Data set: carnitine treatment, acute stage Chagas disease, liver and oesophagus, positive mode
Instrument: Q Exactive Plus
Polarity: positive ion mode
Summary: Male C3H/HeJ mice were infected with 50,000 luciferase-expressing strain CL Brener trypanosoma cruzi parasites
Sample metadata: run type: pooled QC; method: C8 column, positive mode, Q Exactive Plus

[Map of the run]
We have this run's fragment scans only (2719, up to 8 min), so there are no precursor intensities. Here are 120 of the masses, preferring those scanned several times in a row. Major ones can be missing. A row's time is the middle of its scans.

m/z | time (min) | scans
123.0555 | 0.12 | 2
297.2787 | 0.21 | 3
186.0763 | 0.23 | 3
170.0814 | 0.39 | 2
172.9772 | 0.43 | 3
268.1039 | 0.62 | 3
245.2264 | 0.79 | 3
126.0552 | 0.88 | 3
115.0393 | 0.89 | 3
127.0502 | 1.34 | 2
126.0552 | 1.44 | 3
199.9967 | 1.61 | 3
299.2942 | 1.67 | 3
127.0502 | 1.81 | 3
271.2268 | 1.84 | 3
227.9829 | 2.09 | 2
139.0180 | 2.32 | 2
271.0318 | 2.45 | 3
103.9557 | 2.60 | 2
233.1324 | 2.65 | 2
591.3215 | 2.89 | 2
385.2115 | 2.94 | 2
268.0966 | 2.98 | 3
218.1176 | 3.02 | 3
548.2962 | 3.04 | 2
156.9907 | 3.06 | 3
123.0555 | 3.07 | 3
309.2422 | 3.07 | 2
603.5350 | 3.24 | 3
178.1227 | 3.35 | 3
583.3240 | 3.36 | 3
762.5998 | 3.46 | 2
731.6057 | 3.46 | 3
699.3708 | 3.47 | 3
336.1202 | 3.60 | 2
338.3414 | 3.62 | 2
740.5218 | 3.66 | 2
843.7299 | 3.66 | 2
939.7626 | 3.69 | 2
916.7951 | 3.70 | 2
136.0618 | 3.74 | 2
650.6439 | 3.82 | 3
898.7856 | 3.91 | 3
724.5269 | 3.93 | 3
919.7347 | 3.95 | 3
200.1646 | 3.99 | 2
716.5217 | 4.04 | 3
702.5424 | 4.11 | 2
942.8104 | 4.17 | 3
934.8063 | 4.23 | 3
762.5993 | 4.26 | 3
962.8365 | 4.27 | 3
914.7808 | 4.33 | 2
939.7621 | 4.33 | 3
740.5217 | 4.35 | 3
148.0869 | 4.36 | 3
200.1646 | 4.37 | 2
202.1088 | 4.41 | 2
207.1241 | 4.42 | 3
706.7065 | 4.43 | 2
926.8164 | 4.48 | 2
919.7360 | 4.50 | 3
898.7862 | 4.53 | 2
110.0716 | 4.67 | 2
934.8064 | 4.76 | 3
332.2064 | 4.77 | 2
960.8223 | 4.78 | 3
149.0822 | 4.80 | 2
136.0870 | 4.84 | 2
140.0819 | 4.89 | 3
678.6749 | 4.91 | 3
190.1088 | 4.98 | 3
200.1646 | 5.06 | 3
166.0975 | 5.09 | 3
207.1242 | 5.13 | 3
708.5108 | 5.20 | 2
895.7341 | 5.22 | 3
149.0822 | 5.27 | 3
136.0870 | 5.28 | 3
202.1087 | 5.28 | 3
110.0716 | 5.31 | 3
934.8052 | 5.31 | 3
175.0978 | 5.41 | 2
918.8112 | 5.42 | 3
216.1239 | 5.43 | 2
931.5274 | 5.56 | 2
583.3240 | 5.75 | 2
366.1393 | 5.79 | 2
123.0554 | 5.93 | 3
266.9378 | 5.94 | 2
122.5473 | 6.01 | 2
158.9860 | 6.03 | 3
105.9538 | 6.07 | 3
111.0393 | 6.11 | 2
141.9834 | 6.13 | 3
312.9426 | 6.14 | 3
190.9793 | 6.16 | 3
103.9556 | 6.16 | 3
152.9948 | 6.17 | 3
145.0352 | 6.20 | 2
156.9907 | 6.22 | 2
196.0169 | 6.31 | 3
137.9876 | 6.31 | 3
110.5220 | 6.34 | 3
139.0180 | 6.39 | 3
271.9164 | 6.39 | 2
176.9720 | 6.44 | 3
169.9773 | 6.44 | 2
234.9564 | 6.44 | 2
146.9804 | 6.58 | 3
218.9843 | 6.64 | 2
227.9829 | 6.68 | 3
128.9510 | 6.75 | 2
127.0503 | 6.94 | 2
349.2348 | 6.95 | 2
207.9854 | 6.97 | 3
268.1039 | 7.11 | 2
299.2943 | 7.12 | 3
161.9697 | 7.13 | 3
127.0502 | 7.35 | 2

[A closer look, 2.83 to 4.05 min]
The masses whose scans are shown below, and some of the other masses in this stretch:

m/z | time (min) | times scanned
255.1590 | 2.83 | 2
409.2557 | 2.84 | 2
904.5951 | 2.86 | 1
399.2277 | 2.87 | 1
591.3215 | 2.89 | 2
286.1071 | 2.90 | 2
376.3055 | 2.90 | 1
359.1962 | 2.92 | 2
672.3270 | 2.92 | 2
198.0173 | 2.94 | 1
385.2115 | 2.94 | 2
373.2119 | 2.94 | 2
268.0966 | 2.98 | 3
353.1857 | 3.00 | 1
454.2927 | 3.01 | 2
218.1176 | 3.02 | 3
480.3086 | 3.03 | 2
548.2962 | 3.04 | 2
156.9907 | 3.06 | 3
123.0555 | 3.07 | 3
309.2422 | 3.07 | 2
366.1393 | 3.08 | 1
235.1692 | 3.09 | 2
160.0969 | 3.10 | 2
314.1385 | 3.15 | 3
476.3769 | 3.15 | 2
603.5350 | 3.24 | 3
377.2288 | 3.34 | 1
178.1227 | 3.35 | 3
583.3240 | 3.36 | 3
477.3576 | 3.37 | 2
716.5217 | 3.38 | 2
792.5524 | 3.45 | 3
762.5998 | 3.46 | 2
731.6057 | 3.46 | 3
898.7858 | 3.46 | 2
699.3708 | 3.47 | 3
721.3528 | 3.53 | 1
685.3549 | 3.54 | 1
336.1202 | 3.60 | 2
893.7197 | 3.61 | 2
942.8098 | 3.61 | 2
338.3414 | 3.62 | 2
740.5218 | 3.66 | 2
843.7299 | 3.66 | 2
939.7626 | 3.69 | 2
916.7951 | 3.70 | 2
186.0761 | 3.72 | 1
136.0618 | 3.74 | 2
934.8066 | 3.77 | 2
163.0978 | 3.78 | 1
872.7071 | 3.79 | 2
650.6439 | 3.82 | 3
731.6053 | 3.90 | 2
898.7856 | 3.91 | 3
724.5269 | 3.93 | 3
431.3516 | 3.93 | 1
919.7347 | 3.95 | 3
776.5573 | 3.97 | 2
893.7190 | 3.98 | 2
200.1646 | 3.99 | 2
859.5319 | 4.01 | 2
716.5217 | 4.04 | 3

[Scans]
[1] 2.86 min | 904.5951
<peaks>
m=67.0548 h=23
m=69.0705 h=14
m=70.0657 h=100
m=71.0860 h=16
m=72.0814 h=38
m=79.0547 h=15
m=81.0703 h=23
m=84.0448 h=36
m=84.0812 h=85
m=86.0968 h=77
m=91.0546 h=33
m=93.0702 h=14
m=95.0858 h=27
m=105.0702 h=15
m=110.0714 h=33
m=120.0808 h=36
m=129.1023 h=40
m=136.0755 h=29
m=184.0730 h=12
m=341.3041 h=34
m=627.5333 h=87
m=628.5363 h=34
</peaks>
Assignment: Small ions: 136.0755 C8H10NO+, 129.1023 C6H13N2O+, 120.0808 C8H10N+, 110.0714 C5H8N3+, 105.0702 C8H9+, 95.0858 C7H11+, 93.0702 C7H9+, 91.0546 C7H7+, 86.0968 C5H12N+, 84.0812 C5H10N+, 84.0448 C4H6NO+, 81.0703 C6H9+, 79.0547 C6H7+, 72.0814 C4H10N+, 71.0860 C5H11+, 70.0657 C4H8N+, 67.0548 C5H7+. Possible markers: 136.0755 (tyrosine immonium), 120.0808 (phenylalanine immonium), 110.0714 (histidine immonium). No confident formula. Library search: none.

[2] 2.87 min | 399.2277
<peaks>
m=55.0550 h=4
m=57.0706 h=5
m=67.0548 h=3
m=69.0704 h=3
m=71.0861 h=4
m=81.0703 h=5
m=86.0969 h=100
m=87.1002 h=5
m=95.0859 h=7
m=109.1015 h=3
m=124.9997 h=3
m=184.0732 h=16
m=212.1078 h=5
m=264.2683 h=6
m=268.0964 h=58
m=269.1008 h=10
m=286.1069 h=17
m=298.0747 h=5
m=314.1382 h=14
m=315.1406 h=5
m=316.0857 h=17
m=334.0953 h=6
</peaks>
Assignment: C23H31N2O4+; most likely C23H30N2O4 as [M+H]+. No structure assigned. Confidence 0.85.
Assigned peaks:
  268.0964 = C16H14NO3+ (loss of C7H17NO)
  212.1078 = C14H14NO+ (loss of C9H17NO3)
  95.0859 = C7H11+
  86.0969 = C5H12N+
  81.0703 = C6H9+
  71.0861 = C5H11+
  57.0706 = C4H9+
  55.0550 = C4H7+

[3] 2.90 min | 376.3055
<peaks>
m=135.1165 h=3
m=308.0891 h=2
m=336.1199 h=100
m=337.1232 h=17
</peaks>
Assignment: Composition C20H42NO5+; not identified further. This scan alone may not settle the call. Much of the strong signal is not assigned to this ion.

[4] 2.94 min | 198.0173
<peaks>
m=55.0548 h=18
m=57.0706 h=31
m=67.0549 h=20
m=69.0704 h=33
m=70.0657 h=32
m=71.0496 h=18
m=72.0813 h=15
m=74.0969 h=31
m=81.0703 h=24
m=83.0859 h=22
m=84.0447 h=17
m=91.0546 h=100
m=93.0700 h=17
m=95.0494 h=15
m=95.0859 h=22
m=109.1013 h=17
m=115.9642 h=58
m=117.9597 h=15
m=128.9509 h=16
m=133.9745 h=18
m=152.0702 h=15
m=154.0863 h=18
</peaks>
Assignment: Small ions: 84.0447 C4H6NO+. Possible markers: 84.0447 (glutamate or glutamine fragment). No confident formula. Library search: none.

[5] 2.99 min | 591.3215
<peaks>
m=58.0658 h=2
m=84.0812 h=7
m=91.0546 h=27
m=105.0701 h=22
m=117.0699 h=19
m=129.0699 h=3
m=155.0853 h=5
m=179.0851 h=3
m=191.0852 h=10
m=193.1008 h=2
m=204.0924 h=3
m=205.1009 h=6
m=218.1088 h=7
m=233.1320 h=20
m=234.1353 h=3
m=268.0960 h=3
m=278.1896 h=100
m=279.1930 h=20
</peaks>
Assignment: Ion formula probably C38H43N2O4+.

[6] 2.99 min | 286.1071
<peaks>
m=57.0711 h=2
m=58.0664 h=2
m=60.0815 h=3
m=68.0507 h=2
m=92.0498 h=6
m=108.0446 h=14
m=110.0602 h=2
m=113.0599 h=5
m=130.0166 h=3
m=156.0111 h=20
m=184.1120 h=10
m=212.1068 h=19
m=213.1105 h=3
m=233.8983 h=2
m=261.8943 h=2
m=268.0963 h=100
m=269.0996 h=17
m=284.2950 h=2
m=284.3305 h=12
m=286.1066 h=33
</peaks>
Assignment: Composition C16H16NO4+; not identified further.

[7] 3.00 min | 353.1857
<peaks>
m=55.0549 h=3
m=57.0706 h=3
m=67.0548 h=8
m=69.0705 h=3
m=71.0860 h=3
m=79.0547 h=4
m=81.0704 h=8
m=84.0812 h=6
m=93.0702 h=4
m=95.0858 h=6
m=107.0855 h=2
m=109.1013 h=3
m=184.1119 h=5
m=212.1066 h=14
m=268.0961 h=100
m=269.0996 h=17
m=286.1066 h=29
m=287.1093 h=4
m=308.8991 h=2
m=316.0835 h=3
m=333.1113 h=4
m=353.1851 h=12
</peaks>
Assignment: Composition C21H25N2O3+; not identified further.

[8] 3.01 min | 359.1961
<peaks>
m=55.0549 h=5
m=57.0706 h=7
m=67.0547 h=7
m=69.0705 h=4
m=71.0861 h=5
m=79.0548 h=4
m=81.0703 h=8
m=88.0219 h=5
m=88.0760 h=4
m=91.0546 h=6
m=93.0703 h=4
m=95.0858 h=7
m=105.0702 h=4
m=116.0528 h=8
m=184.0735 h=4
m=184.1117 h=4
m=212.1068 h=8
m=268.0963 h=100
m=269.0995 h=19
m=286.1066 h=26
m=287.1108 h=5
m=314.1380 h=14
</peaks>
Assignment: Composition C20H27N2O4+; not identified further. Much of the strong signal is not assigned to this ion.

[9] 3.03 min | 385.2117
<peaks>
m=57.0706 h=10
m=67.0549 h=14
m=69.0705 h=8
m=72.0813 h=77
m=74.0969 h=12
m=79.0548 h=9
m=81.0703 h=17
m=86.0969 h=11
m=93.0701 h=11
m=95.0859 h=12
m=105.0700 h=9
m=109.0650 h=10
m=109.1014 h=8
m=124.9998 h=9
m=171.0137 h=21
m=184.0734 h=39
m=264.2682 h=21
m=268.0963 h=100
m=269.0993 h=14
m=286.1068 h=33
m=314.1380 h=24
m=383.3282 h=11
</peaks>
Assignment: Small ions: 109.1014 C8H13+, 109.0650 C7H9O+, 105.0700 C8H9+, 95.0859 C7H11+, 93.0701 C7H9+, 86.0969 C5H12N+, 81.0703 C6H9+, 79.0548 C6H7+, 74.0969 C4H12N+, 72.0813 C4H10N+. No confident formula. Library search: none.

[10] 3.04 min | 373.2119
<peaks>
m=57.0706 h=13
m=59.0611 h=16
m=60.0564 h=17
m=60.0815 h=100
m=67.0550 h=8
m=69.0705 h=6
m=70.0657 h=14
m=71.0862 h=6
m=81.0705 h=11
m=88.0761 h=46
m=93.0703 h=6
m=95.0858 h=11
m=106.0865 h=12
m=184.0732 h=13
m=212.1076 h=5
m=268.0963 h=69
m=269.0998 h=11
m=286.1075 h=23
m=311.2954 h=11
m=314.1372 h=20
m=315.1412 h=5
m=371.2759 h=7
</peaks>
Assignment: Small ions: 106.0865 C4H12NO2+, 95.0858 C7H11+, 93.0703 C7H9+, 88.0761 C4H10NO+, 81.0705 C6H9+, 70.0657 C4H8N+. No confident formula. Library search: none.

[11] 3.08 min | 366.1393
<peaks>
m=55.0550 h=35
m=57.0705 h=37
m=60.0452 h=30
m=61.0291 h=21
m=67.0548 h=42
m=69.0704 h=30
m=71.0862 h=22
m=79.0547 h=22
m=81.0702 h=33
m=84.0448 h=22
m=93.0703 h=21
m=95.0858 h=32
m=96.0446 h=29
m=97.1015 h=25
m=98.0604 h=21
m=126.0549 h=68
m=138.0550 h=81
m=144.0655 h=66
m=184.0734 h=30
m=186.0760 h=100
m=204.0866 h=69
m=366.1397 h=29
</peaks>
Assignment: Neutral losses: C6H10O5 to 204.0866, C6H12O6 to 186.0760. Small ions: 144.0655 C6H10NO3+, 138.0550 C7H8NO2+, 126.0549 C6H8NO2+, 98.0604 C5H8NO+, 97.1015 C7H13+, 96.0446 C5H6NO+, 95.0858 C7H11+, 93.0703 C7H9+, 84.0448 C4H6NO+, 81.0702 C6H9+, 79.0547 C6H7+, 69.0704 C5H9+, 67.0548 C5H7+. Possible markers: 84.0448 (glutamate or glutamine fragment). No confident formula. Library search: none.

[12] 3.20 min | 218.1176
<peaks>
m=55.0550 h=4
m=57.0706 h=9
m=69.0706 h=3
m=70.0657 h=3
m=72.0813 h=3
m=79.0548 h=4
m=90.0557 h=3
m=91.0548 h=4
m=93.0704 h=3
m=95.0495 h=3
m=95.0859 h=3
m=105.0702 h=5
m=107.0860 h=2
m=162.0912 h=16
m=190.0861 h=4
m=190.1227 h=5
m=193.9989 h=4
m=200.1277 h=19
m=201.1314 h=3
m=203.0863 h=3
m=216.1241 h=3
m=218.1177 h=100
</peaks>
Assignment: C13H16NO2+; most likely C13H15NO2 as [M+H]+. No structure assigned. Confidence 0.85.
Chance of each structure for C13H15NO2 [M+H]+:
  Securinine, O=C1C=C2C=CC3CC2(O1)C1CCCCN31: 0.48
  O=Cc1cc2c3c(c1O)CCCN3CCC2: 0.06
  C=C1CC23CC(=C)CC2(C1)C(=O)N(C)C3=O: 0.03
  not listed: 0.43
Assigned peaks:
  218.1177 = precursor
  190.1227 = C12H16NO+ (loss of CO)
  190.0861 = C11H12NO2+ (loss of C2H4)
  162.0912 = C10H12NO+ (loss of C3H4O)
  107.0860 = C8H11+ (loss of C5H5NO2)
  105.0702 = C8H9+ (loss of C5H7NO2)
  95.0859 = C7H11+ (loss of C6H5NO2)
  95.0495 = C6H7O+ (loss of C7H9NO)
  93.0704 = C7H9+ (loss of C6H7NO2)
  91.0548 = C7H7+ (loss of C6H9NO2)
  90.0557 = C3H8NO2+ (loss of C10H8)
  79.0548 = C6H7+ (loss of C7H9NO2)
  72.0813 = C4H10N+ (loss of C9H6O2)
  70.0657 = C4H8N+ (loss of C9H8O2)
  69.0706 = C5H9+ (loss of C8H7NO2)
  57.0706 = C4H9+ (loss of C9H7NO2)
  55.0550 = C4H7+ (loss of C9H9NO2)

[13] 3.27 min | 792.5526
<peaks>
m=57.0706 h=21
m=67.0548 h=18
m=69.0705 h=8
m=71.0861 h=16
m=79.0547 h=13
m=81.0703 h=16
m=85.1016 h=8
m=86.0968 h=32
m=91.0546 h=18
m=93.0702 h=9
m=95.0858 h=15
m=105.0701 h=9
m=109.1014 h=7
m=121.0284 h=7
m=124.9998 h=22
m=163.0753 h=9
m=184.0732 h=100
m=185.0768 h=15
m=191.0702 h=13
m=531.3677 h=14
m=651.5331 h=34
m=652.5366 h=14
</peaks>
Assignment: Ion formula probably C45H79NO8P+. Confidence 0.85.
Assigned peaks:
  191.0702 = C11H11O3+
  184.0732 = C5H15NO4P+
  163.0753 = C10H11O2+
  124.9998 = C2H6O4P+
  121.0284 = C7H5O2+
  109.1014 = C8H13+
  105.0701 = C8H9+
  95.0858 = C7H11+
  93.0702 = C7H9+
  91.0546 = C7H7+
  86.0968 = C5H12N+
  85.1016 = C6H13+
  81.0703 = C6H9+
  79.0547 = C6H7+
  71.0861 = C5H11+
  69.0705 = C5H9+
  67.0548 = C5H7+
  57.0706 = C4H9+

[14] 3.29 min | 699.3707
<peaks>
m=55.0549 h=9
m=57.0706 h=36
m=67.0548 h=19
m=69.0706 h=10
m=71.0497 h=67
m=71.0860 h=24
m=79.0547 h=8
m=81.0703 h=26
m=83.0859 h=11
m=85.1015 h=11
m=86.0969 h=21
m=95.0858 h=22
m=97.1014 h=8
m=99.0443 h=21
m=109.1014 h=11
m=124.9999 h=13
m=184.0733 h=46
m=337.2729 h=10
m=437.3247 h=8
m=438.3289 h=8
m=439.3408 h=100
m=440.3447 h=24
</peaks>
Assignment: Small ions: 109.1014 C8H13+, 99.0443 C5H7O2+, 97.1014 C7H13+, 95.0858 C7H11+, 86.0969 C5H12N+, 85.1015 C6H13+, 83.0859 C6H11+, 81.0703 C6H9+, 79.0547 C6H7+, 71.0860 C5H11+, 71.0497 C4H7O+, 67.0548 C5H7+. Ranked ion formulas (unconfirmed): C41H49F2N4O4+ 0.48; C38H50F3N4O5+ 0.34. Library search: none.

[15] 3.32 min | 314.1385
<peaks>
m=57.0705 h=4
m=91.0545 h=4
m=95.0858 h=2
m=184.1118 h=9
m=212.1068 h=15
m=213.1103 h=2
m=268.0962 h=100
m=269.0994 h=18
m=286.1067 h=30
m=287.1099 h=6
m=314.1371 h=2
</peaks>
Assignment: Likely Coumarin 314, CCOC(=O)c1cc2cc3c4c(c2oc1=O)CCCN4CCC3 (C18H19NO4, [M+H]+).

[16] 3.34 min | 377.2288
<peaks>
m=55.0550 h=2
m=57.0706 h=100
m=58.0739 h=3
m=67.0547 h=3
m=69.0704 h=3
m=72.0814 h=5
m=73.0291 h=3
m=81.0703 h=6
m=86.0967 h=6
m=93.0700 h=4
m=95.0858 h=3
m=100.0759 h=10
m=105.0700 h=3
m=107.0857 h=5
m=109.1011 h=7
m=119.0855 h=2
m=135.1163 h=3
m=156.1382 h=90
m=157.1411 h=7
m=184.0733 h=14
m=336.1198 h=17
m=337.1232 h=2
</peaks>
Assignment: Ion formula probably C20H34NaO5+. Another ion of the same compound would help confirm this. Much of the strong signal is not assigned to this ion.

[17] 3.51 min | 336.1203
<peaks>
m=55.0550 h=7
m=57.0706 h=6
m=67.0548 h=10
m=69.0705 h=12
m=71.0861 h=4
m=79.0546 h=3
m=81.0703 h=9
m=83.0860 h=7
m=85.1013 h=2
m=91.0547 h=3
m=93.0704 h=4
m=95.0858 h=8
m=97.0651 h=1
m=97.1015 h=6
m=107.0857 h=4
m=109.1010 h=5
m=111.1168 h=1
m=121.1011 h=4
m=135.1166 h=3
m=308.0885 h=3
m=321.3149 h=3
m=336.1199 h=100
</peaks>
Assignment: [M+Na]+ of C18H19NO4; a weak lead is Coumarin 314, CCOC(=O)c1cc2cc3c4c(c2oc1=O)CCCN4CCC3 or something close to it. Another ion of the same compound would help confirm this. Confidence 0.57.
Assigned peaks:
  336.1199 = precursor
  135.1166 = C10H15+
  121.1011 = C9H13+
  111.1168 = C8H15+
  109.1010 = C8H13+
  107.0857 = C8H11+
  97.1015 = C7H13+
  97.0651 = C6H9O+
  95.0858 = C7H11+
  93.0704 = C7H9+
  91.0547 = C7H7+
  85.1013 = C6H13+
  83.0860 = C6H11+
  81.0703 = C6H9+
  79.0546 = C6H7+
  71.0861 = C5H11+
  69.0705 = C5H9+
  67.0548 = C5H7+
  57.0706 = C4H9+
  55.0550 = C4H7+

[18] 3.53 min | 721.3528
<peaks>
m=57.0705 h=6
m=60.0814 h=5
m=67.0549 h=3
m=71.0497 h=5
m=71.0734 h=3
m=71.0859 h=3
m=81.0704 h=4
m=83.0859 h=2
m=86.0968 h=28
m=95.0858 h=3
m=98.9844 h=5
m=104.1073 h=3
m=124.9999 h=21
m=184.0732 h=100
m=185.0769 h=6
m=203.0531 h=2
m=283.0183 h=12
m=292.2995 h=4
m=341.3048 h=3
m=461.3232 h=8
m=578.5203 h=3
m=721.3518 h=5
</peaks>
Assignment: Small ions: 86.0968 C5H12N+, 71.0497 C4H7O+. No confident formula. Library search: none.

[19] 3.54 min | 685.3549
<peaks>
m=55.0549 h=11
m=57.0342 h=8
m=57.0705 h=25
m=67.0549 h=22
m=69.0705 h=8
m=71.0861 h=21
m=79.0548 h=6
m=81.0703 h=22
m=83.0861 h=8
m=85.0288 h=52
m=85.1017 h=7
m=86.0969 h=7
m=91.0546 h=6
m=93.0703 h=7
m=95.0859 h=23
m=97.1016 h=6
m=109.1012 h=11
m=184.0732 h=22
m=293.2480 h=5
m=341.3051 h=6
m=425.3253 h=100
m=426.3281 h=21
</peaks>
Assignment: Small ions: 109.1012 C8H13+, 97.1016 C7H13+, 95.0859 C7H11+, 93.0703 C7H9+, 91.0546 C7H7+, 86.0969 C5H12N+, 85.1017 C6H13+, 85.0288 C4H5O2+, 83.0861 C6H11+, 81.0703 C6H9+, 79.0548 C6H7+, 71.0861 C5H11+. No confident formula. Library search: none.

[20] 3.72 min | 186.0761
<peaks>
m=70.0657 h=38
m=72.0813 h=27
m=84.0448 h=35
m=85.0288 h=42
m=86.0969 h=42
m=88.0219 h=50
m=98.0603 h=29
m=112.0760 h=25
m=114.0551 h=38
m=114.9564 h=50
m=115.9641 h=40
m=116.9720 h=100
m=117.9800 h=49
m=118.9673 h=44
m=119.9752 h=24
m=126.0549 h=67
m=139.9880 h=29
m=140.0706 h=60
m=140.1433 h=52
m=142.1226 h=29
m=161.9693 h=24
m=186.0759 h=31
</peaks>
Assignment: Composition C8H12NO4+; not identified further.

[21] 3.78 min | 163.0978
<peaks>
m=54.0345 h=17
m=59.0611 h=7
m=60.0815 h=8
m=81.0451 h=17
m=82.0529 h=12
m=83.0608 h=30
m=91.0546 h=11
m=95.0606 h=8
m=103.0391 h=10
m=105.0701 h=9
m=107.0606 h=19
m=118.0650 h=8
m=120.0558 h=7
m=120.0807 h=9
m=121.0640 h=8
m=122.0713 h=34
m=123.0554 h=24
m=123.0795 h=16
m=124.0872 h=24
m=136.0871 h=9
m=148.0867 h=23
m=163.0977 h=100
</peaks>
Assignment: Ion formula probably C8H11N4+. Confidence 0.86.
Assigned peaks:
  163.0977 = precursor
  136.0871 = C7H10N3+ (loss of HCN)
  124.0872 = C6H10N3+ (loss of C2HN)
  123.0795 = C6H9N3+•
  122.0713 = C6H8N3+ (loss of C2H3N)
  121.0640 = C6H7N3+•
  120.0558 = C6H6N3+ (loss of C2H5N)
  107.0606 = C6H7N2+ (loss of C2H4N2)
  95.0606 = C5H7N2+ (loss of C3H4N2)
  83.0608 = C4H7N2+ (loss of C4H4N2)
  81.0451 = C4H5N2+ (loss of C4H6N2)
  59.0611 = C2H7N2+ (loss of C6H4N2)
  54.0345 = C3H4N+ (loss of C5H7N3)

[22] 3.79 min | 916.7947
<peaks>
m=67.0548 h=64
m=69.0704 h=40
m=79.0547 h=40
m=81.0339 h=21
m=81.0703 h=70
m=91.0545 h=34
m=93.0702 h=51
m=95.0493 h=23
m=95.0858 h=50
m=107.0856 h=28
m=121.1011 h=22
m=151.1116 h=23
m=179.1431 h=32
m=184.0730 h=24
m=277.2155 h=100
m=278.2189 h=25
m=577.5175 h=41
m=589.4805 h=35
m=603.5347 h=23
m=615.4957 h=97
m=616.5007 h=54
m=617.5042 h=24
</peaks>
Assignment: Ion formula probably C57H106NO7+. Confidence 0.53.
Assigned peaks:
  603.5347 = C39H71O4+
  179.1431 = C12H19O+
  151.1116 = C10H15O+
  121.1011 = C9H13+
  107.0856 = C8H11+
  95.0858 = C7H11+
  95.0493 = C6H7O+
  93.0702 = C7H9+
  91.0545 = C7H7+
  81.0703 = C6H9+
  81.0339 = C5H5O+
  79.0547 = C6H7+
  69.0704 = C5H9+
  67.0548 = C5H7+

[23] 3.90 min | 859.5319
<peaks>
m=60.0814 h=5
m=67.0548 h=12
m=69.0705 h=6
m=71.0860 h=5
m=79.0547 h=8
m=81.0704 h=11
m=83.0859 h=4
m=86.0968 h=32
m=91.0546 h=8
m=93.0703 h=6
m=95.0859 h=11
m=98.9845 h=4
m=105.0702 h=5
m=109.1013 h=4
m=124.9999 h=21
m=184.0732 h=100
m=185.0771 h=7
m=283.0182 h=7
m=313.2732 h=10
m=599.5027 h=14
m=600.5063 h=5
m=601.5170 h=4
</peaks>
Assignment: Small ions: 105.0702 C8H9+, 95.0859 C7H11+, 93.0703 C7H9+, 91.0546 C7H7+, 86.0968 C5H12N+, 81.0704 C6H9+, 79.0547 C6H7+, 71.0860 C5H11+, 69.0705 C5H9+, 67.0548 C5H7+. No confident formula. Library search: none.

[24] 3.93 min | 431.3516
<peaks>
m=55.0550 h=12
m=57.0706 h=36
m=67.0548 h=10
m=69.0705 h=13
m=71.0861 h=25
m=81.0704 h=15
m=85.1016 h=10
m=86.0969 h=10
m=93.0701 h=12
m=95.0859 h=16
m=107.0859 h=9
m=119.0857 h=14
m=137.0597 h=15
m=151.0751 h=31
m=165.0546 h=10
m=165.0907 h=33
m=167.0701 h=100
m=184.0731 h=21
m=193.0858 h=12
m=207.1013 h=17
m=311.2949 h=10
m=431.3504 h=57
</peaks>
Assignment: Ion formula probably C28H47O3+. Confidence 0.78.
Chance of each structure for C28H46O3 [M+H]+:
  CC(=CCC1=C(O)C(C)=C(C)C(=O)C1=O)CCCC(C)CCCC(C)CCCC(C)C: 0.09
  CC1=C(C)C2=C(CCC(C)(CCCC(C)CCCC(C)CCCC(C)C)O2)C(=O)C1=O: 0.07
  COC1=C(CC=C(C)CCCC(C)CCCC(C)CCCC(C)C)C(=O)C(C)=CC1=O: 0.04
  Cc1c(O)cc2c(c1C)OC(C)(CCCC(C)CCCC(C)CCCC(C)C)CC2=O: 0.03
  not listed: 0.77
Assigned peaks:
  431.3504 = precursor
  311.2949 = C20H39O2+ (loss of C8H8O)
  207.1013 = C12H15O3+
  193.0858 = C11H13O3+
  167.0701 = C9H11O3+
  165.0907 = C10H13O2+
  165.0546 = C9H9O3+
  151.0751 = C9H11O2+
  137.0597 = C8H9O2+
  119.0857 = C9H11+
  107.0859 = C8H11+
  95.0859 = C7H11+
  93.0701 = C7H9+
  85.1016 = C6H13+
  81.0704 = C6H9+
  71.0861 = C5H11+
  69.0705 = C5H9+
  67.0548 = C5H7+
  57.0706 = C4H9+
  55.0550 = C4H7+

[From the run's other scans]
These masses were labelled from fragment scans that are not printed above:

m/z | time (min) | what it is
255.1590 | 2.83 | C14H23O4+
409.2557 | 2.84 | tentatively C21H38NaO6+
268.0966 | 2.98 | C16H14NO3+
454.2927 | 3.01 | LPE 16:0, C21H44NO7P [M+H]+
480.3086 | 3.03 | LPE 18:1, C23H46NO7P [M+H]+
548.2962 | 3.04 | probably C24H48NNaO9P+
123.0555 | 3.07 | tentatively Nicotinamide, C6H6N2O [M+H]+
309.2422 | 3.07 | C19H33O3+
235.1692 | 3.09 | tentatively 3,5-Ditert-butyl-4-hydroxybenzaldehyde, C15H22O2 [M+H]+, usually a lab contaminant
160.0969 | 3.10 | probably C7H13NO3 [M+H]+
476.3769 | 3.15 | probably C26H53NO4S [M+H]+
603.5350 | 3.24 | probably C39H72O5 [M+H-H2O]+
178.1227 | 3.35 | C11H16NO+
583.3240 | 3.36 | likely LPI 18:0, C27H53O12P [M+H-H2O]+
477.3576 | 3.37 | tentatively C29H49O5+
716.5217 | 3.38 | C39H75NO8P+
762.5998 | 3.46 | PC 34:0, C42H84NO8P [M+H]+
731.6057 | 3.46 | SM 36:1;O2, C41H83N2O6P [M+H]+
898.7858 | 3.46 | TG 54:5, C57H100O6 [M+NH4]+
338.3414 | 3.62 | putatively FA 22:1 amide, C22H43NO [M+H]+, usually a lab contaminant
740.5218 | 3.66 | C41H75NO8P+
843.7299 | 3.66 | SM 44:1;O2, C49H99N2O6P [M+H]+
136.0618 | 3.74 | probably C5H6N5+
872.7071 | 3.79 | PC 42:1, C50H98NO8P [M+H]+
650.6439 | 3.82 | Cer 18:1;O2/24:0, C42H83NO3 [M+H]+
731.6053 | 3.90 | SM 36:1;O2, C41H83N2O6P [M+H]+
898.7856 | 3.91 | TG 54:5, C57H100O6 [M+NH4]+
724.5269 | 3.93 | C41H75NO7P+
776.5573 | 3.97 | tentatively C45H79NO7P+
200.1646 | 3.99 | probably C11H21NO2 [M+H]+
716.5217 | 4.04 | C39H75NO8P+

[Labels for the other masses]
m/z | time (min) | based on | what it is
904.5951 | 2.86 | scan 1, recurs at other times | no label (perhaps background, or a peak's tail)
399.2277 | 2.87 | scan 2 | probably C23H30N2O4 [M+H]+
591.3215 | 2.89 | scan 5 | tentatively C38H43N2O4+
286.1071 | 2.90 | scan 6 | probably C16H16NO4+
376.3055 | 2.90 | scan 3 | probably C20H42NO5+ (the spectrum may be mixed)
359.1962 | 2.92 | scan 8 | probably C20H27N2O4+ (the spectrum may be mixed)
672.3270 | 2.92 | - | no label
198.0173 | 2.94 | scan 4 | no label
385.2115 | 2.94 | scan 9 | no label
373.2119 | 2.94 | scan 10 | no label
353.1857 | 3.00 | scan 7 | probably C21H25N2O3+
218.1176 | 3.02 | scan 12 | probably C13H15NO2 [M+H]+
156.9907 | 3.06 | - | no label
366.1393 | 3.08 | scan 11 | no label
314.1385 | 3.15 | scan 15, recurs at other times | likely Coumarin 314, C18H19NO4 [M+H]+, usually a lab contaminant (perhaps background, or a peak's tail)
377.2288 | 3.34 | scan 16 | tentatively C20H34NaO5+ (the spectrum may be mixed)
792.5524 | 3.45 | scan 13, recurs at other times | tentatively C45H79NO8P+ (perhaps background, or a peak's tail)
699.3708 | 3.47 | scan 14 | no label
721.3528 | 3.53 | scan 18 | no label
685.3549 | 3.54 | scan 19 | no label
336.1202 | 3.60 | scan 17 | tentatively Coumarin 314 or an isomer, C18H19NO4 [M+Na]+, usually a lab contaminant
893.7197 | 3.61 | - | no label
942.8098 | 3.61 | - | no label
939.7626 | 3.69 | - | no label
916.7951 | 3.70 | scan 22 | tentatively C57H106NO7+
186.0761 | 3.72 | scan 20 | probably C8H12NO4+
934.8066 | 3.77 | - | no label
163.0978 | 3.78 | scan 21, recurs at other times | tentatively C8H11N4+ (perhaps background, or a peak's tail)
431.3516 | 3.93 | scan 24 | tentatively C28H47O3+
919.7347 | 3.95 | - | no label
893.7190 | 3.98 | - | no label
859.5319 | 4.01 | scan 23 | no label